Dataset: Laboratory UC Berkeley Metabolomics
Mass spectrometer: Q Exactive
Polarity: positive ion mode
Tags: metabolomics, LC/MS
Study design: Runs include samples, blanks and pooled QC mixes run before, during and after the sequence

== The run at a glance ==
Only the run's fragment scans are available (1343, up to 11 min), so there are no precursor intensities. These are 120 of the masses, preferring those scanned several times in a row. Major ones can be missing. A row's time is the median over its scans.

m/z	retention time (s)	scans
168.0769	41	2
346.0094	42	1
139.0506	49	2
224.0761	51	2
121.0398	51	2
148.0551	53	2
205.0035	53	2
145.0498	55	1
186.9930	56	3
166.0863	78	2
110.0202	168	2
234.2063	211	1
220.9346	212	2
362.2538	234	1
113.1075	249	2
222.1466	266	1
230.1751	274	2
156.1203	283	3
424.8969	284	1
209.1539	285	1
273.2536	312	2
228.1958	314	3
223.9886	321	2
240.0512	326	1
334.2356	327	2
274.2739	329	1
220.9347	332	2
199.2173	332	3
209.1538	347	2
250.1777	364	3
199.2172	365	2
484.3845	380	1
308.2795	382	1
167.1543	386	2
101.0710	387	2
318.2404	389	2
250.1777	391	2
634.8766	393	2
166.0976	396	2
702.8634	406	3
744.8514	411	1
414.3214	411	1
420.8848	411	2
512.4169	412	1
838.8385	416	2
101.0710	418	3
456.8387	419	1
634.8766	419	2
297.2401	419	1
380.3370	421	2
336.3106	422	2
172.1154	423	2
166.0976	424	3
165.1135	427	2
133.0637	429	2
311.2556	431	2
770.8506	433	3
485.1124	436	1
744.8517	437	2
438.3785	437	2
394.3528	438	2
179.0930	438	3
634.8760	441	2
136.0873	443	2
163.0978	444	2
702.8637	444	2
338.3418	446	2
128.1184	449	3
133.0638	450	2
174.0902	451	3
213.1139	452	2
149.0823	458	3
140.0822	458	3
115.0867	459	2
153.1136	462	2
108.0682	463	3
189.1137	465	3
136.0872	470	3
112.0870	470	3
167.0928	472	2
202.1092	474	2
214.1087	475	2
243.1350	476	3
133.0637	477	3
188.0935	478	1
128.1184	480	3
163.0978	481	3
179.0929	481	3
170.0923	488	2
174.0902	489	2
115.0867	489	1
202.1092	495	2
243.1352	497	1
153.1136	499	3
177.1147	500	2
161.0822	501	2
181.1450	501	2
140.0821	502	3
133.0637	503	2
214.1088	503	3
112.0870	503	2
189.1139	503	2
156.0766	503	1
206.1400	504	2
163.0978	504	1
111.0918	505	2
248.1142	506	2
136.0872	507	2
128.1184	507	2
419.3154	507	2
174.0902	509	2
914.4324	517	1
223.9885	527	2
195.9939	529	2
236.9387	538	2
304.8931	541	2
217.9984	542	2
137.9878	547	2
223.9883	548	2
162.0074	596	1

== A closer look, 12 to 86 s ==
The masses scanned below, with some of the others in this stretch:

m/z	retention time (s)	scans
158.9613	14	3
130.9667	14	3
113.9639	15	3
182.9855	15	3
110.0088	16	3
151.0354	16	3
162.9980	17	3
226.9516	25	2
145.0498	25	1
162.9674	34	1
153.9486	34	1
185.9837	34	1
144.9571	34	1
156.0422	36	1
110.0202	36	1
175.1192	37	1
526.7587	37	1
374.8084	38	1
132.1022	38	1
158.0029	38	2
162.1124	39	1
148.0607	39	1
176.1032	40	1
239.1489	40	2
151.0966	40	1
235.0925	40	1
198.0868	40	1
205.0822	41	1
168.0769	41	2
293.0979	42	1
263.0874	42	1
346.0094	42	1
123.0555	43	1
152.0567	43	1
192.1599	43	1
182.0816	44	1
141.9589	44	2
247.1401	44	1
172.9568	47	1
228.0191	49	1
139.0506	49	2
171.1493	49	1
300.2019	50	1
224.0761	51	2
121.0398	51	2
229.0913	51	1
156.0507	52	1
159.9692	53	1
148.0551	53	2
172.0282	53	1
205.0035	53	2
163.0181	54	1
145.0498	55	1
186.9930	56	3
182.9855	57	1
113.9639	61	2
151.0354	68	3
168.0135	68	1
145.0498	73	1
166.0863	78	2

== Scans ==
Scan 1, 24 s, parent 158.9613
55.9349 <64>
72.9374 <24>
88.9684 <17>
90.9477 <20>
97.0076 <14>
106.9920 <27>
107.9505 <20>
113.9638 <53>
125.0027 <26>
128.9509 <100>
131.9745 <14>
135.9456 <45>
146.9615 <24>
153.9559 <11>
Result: Reads as inorganic or metal-containing ion.

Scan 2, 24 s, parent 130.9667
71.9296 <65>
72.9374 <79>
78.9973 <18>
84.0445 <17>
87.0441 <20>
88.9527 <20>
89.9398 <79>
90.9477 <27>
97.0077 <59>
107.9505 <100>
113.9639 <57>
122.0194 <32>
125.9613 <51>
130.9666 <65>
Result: Likely iron adduct ion: FeC2H5NO2+.

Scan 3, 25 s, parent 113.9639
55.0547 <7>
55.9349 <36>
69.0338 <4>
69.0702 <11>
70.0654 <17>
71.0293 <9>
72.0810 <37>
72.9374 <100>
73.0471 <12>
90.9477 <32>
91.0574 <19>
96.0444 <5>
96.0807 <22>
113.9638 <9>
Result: Likely iron adduct ion: FeC2H4NO+.

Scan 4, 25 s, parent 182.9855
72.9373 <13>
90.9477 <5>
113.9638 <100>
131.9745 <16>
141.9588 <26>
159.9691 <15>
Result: Reads as inorganic or metal-containing ion.

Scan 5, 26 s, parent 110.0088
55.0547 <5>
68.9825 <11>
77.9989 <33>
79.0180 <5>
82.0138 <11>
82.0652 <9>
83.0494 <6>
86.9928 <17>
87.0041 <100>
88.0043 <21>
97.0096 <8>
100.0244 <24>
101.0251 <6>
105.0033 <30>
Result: Likely magnesium adduct ion: MgC3H4NO2+.

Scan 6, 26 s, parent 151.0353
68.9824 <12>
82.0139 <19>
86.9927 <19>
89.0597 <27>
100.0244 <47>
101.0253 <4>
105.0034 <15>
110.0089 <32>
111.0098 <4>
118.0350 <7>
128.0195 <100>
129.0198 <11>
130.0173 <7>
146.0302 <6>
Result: Likely magnesium adduct ion: MgC5H7N2O2+.

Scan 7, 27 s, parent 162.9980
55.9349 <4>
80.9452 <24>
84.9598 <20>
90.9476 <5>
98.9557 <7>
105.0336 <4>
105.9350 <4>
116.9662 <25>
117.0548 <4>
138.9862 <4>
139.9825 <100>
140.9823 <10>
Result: Reads as inorganic or metal-containing ion.

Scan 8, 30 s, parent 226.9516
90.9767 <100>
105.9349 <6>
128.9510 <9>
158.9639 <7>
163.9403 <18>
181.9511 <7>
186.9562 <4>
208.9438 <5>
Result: Reads as salt cluster ion.

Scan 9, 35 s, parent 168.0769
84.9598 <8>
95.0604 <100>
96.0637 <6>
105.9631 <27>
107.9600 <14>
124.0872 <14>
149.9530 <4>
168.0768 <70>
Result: Tentatively Spinacine, O=C(O)C1Cc2[nH]cnc2CN1 (C7H9N3O2, [M+H]+). This scan alone may not settle the call.
Peak formulas, by exact mass: m/z 95.0604 C5H7N2+ loss of C2H3NO2; m/z 124.0872 C6H10N3+ loss of CO2; m/z 168.0768 C7H10N3O2+ precursor
Possible structures for C7H9N3O2 [M+H]+ (probability): 0.53 Spinacine, O=C(O)C1Cc2[nH]cnc2CN1; 0.06 O=C(O)C1NCCc2[nH]cnc21; 0.41 none of these

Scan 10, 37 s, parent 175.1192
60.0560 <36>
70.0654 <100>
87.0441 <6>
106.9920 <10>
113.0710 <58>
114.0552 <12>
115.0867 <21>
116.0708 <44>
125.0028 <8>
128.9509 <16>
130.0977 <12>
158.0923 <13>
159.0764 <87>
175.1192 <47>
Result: [M+H]+ of C6H14N4O2, probably Arginine, NC(N)=NCCCC(N)C(=O)O.
Peak formulas, by exact mass: m/z 70.0654 C4H8N+; m/z 87.0441 C4H7O2+ loss of C2H8N4; m/z 113.0710 C5H9N2O+ loss of CH6N2O; m/z 114.0552 C5H8NO2+ loss of CH7N3; m/z 115.0867 C5H11N2O+ loss of CH4N2O; m/z 116.0708 C5H10NO2+ (*CCCC(N)C(=O)O); m/z 130.0977 C5H12N3O+ loss of CH3NO; m/z 158.0923 C6H12N3O2+ loss of NH3; m/z 175.1192 C6H15N4O2+ precursor
Possible structures for C6H14N4O2 [M+H]+ (probability): 0.72 Arginine, NC(N)=NCCCC(N)C(=O)O; 0.28 none of these

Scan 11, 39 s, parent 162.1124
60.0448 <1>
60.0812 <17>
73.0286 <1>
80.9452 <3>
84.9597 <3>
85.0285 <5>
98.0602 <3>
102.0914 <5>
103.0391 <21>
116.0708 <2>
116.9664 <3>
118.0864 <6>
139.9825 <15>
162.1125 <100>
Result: Ion formula C7H16NO3+; adduct and structure open.
Peak formulas, by exact mass: m/z 60.0448 C2H6NO+; m/z 60.0812 C3H10N+; m/z 73.0286 C3H5O2+ loss of C4H11NO; m/z 85.0285 C4H5O2+; m/z 98.0602 C5H8NO+; m/z 102.0914 C5H12NO+ loss of C2H4O2; m/z 103.0391 C4H7O3+ loss of C3H9N; m/z 116.0708 C5H10NO2+ loss of C2H6O; m/z 118.0864 C5H12NO2+ loss of C2H4O; m/z 162.1125 C7H16NO3+ precursor

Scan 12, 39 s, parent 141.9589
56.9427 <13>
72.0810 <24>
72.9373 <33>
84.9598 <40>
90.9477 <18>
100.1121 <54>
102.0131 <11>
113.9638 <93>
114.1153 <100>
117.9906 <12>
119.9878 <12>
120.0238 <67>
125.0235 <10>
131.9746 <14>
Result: Reads as inorganic or metal-containing ion.

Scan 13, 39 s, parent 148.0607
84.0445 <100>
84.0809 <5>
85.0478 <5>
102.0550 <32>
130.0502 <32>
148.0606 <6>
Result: [M+H]+ of glutamic acid (C5H9NO4); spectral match. NC(CCC(=O)O)C(=O)O.
Peak formulas, by exact mass: m/z 84.0445 C4H6NO+ loss of CH2O2 + H2O; m/z 102.0550 C4H8NO2+ loss of CH2O2; m/z 130.0502 C5H8NO3+ loss of H2O; m/z 148.0606 C5H10NO4+ precursor

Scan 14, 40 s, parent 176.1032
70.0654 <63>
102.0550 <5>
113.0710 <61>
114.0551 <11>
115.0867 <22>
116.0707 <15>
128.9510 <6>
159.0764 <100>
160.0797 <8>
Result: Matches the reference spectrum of Citrulline. Formula C6H13N3O3, ion [M+H]+, structure NC(=O)NCCCC(N)C(=O)O.
Peak formulas, by exact mass: m/z 70.0654 C4H8N+; m/z 113.0710 C5H9N2O+ loss of CH5NO2; m/z 114.0551 C5H8NO2+ loss of CH6N2O; m/z 115.0867 C5H11N2O+ loss of CH3NO2; m/z 116.0707 C5H10NO2+ (*CCCC(N)C(=O)O); m/z 159.0764 C6H11N2O3+ loss of NH3

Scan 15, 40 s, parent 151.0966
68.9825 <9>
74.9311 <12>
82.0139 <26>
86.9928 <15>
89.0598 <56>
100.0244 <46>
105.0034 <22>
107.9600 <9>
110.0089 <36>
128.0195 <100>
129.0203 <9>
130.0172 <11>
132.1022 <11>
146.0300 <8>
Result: Ion formula C6H15O4+; adduct and structure open. Much of the strong signal is not assigned to this ion.

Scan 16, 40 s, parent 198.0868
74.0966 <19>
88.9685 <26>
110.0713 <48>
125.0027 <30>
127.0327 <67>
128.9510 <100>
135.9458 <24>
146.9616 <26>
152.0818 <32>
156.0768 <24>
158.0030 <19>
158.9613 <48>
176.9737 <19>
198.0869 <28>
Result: Best ion formula, uncertain: C8H12N3O3+. This spectrum alone may not be enough to confirm it. Much of the strong signal is not assigned to this ion.

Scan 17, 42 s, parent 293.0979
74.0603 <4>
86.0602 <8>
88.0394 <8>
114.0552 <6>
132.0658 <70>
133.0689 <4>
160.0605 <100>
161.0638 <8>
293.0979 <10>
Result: Neutral formula C10H16N2O8 ([M+H]+); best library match EDTA, SMILES O=C(O)CN(CCN(CC(=O)O)CC(=O)O)CC(=O)O.
Peak formulas, by exact mass: m/z 74.0603 C3H8NO+; m/z 86.0602 C4H8NO+; m/z 88.0394 C3H6NO2+; m/z 114.0552 C5H8NO2+; m/z 132.0658 C5H10NO3+; m/z 160.0605 C6H10NO4+ (*CCN(CC(=O)O)CC(=O)O); m/z 293.0979 C10H17N2O8+ precursor

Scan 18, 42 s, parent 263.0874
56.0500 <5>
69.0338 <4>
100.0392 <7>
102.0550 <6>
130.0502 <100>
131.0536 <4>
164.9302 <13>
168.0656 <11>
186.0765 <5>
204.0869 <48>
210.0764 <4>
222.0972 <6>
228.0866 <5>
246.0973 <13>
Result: Best ion formula, uncertain: C9H15N2O7+.
Peak formulas, by exact mass: m/z 56.0500 C3H6N+; m/z 69.0338 C4H5O+; m/z 100.0392 C4H6NO2+; m/z 102.0550 C4H8NO2+; m/z 130.0502 C5H8NO3+; m/z 168.0656 C8H10NO3+ loss of CH5NO4; m/z 186.0765 C8H12NO4+ loss of CH3NO3; m/z 204.0869 C8H14NO5+ loss of CHNO2

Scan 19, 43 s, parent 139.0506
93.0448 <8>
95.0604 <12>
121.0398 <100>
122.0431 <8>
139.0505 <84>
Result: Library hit: Urocanic acid; C6H6N2O2; [M+H]+; O=C(O)C=Cc1cnc[nH]1.
Peak formulas, by exact mass: m/z 93.0448 C5H5N2+ loss of CH2O2; m/z 95.0604 C5H7N2+ loss of CO2; m/z 121.0398 C6H5N2O+ loss of H2O; m/z 139.0505 C6H7N2O2+ precursor

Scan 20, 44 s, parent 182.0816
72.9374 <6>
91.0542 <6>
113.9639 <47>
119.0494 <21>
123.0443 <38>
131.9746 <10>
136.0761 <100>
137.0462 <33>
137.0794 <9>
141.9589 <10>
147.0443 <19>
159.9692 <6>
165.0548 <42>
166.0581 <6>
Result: Best structure, with high confidence: Tyrosine, NC(Cc1ccc(O)cc1)C(=O)O (C9H11NO3, [M+H]+). Class: Carboxylic acids and derivatives.
Peak formulas, by exact mass: m/z 91.0542 C7H7+ benzyl/tropylium; m/z 119.0494 C8H7O+ loss of CH5NO2; m/z 123.0443 C7H7O2+ loss of C2H5NO; m/z 136.0761 C8H10NO+ tyrosine immonium; m/z 147.0443 C9H7O2+ loss of H2O + NH3; m/z 165.0548 C9H9O3+ loss of NH3
Possible structures for C9H11NO3 [M+H]+ (probability): 0.94 Tyrosine, NC(Cc1ccc(O)cc1)C(=O)O; 0.06 none of these

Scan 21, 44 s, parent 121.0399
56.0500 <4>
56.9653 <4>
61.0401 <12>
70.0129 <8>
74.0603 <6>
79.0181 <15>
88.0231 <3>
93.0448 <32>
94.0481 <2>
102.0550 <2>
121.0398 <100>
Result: Tentatively Urocanic acid, O=C(O)C=Cc1cnc[nH]1 (C6H6N2O2, [M+H-H2O]+).
Peak formulas, by exact mass: m/z 79.0181 C5H3O+ loss of CH2N2; m/z 93.0448 C5H5N2+ loss of CO; m/z 121.0398 C6H5N2O+ precursor
Possible structures for C6H6N2O2 [M+H-H2O]+ (probability): 0.61 Urocanic acid, O=C(O)C=Cc1cnc[nH]1; 0.39 none of these

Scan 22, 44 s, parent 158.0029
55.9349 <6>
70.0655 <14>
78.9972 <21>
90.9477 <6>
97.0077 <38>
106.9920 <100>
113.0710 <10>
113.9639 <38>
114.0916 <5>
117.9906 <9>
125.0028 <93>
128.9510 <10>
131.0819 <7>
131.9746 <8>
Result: Formula: undetermined. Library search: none.

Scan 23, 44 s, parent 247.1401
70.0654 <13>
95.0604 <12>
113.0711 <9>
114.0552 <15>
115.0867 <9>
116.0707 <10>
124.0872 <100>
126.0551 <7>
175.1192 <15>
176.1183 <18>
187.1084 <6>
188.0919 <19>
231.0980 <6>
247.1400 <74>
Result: Low-mass fragments fit 116.0707 C5H10NO2+, 115.0867 C5H11N2O+, 114.0552 C5H8NO2+, 113.0711 C5H9N2O+, 95.0604 C5H7N2+, 70.0654 C4H8N+. Candidate ion formulas, none certain: C9H19N4O4+, score 0.16. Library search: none.

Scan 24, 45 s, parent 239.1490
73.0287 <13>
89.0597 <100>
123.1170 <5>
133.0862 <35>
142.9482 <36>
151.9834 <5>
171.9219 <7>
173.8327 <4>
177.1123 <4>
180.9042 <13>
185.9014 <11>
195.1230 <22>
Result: [M+H]+ of C10H22O6, probably pentaethylene glycol, OCCOCCOCCOCCOCCO.
Peak formulas, by exact mass: m/z 73.0287 C3H5O2+; m/z 89.0597 C4H9O2+ (*CCOCCO); m/z 123.1170 C9H15+; m/z 133.0862 C6H13O3+ (*CCOCCOCCO); m/z 177.1123 C8H17O4+ (*CCOCCOCCOCCO); m/z 195.1230 C8H19O5+ loss of C2H4O
Possible structures for C10H22O6 [M+H]+ (probability): 0.77 pentaethylene glycol, OCCOCCOCCOCCOCCO; 0.23 none of these

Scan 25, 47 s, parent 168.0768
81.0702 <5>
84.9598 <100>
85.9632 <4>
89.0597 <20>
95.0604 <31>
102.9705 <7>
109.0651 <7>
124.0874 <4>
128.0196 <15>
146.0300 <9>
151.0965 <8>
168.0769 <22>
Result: Best ion formula, uncertain: C7H10N3O2+. Much of the strong signal is not assigned to this ion.

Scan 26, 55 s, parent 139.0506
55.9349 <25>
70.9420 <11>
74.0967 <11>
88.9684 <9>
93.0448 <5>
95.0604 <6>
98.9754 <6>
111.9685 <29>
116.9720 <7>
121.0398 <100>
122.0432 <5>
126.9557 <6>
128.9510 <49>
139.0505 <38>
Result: Ion C6H7N2O2+, likely [M+H]+ of C6H6N2O2; structure open.

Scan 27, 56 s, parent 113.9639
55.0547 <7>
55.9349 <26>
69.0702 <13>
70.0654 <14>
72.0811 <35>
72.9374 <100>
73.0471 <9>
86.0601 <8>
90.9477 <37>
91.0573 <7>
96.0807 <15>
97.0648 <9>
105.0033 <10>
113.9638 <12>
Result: Likely iron adduct ion: FeC2H4NO+.

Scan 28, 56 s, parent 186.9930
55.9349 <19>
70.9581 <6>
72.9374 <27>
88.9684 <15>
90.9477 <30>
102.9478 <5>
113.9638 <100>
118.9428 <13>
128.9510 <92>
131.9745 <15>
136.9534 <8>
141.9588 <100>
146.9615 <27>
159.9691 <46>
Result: Reads as inorganic or metal-containing ion.

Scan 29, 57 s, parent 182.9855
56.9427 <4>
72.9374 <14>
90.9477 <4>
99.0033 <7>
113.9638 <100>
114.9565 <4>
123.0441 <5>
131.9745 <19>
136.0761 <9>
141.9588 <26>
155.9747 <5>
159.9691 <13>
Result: Reads as inorganic or metal-containing ion.

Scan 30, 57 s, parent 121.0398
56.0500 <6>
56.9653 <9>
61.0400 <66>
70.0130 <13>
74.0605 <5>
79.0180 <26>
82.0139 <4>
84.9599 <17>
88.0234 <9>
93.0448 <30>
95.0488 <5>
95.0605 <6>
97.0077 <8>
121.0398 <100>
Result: Best ion formula, uncertain: C6H5N2O+.

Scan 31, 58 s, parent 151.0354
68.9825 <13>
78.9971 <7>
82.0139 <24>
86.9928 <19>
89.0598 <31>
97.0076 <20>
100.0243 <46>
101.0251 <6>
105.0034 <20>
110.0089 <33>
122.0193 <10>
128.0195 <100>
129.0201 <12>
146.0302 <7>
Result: Likely magnesium adduct ion: MgC5H7N2O2+.

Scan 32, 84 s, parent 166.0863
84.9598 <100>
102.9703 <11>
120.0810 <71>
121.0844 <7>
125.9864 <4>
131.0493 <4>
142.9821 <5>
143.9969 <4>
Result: Ion formula C9H12NO2+; adduct and structure open. This scan alone may not settle the call. Much of the strong signal is not assigned to this ion.

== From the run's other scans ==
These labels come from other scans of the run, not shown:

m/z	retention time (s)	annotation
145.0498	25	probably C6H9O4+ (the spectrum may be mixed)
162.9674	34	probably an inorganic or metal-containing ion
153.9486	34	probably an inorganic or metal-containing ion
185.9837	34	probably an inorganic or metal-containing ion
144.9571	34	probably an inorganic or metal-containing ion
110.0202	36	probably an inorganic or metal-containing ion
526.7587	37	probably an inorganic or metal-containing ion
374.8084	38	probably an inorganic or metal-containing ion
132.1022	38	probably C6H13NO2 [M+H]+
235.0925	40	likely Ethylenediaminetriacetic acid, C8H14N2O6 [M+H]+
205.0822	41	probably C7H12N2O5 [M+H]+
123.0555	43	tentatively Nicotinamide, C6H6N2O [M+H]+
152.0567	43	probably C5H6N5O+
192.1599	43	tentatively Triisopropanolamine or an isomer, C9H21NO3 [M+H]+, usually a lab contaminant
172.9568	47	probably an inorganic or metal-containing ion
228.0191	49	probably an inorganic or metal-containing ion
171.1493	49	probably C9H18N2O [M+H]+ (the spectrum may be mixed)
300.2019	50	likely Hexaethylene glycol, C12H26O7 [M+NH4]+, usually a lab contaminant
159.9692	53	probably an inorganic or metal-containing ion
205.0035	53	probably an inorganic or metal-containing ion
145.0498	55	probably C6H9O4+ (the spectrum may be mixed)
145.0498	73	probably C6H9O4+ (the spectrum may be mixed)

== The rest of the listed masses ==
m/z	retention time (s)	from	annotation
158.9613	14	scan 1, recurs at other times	probably an inorganic or metal-containing ion (perhaps background, or a peak's tail)
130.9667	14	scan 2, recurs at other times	probably an iron adduct ion (perhaps background, or a peak's tail)
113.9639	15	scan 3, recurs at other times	probably an iron adduct ion (perhaps background, or a peak's tail)
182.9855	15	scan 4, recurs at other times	probably an inorganic or metal-containing ion (perhaps background, or a peak's tail)
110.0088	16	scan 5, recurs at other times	probably a magnesium adduct ion (perhaps background, or a peak's tail)
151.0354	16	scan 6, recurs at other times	probably a magnesium adduct ion (perhaps background, or a peak's tail)
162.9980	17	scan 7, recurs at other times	probably an inorganic or metal-containing ion (perhaps background, or a peak's tail)
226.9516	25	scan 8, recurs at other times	probably a salt cluster ion (perhaps background, or a peak's tail)
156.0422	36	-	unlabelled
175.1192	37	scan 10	likely Arginine, C6H14N4O2 [M+H]+
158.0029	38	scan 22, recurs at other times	unlabelled (perhaps background, or a peak's tail)
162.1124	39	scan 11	C7H16NO3+
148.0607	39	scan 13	putatively glutamic acid, C5H9NO4 [M+H]+
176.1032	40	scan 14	putatively Citrulline, C6H13N3O3 [M+H]+
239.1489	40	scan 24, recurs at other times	likely pentaethylene glycol, C10H22O6 [M+H]+, usually a lab contaminant (perhaps background, or a peak's tail)
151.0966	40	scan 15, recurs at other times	probably C6H15O4+ (the spectrum may be mixed) (perhaps background, or a peak's tail)
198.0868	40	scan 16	tentatively C8H12N3O3+ (the spectrum may be mixed)
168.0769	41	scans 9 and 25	tentatively Spinacine, C7H9N3O2 [M+H]+
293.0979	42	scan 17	putatively EDTA, C10H16N2O8 [M+H]+, usually a lab contaminant
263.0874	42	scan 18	tentatively C9H15N2O7+
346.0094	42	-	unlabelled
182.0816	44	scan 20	Tyrosine, C9H11NO3 [M+H]+
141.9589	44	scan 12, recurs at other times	probably an inorganic or metal-containing ion (perhaps background, or a peak's tail)
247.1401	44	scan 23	unlabelled
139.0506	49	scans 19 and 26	putatively Urocanic acid, C6H6N2O2 [M+H]+
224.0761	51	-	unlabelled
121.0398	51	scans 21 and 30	tentatively Urocanic acid, C6H6N2O2 [M+H-H2O]+
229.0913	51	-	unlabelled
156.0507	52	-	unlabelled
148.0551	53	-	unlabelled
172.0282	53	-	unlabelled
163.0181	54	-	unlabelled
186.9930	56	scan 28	probably an inorganic or metal-containing ion
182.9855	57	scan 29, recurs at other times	probably an inorganic or metal-containing ion (perhaps background, or a peak's tail)
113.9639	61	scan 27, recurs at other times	probably an iron adduct ion (perhaps background, or a peak's tail)
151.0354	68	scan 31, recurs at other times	probably a magnesium adduct ion (perhaps background, or a peak's tail)
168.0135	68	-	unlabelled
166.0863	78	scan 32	probably C9H12NO2+ (the spectrum may be mixed)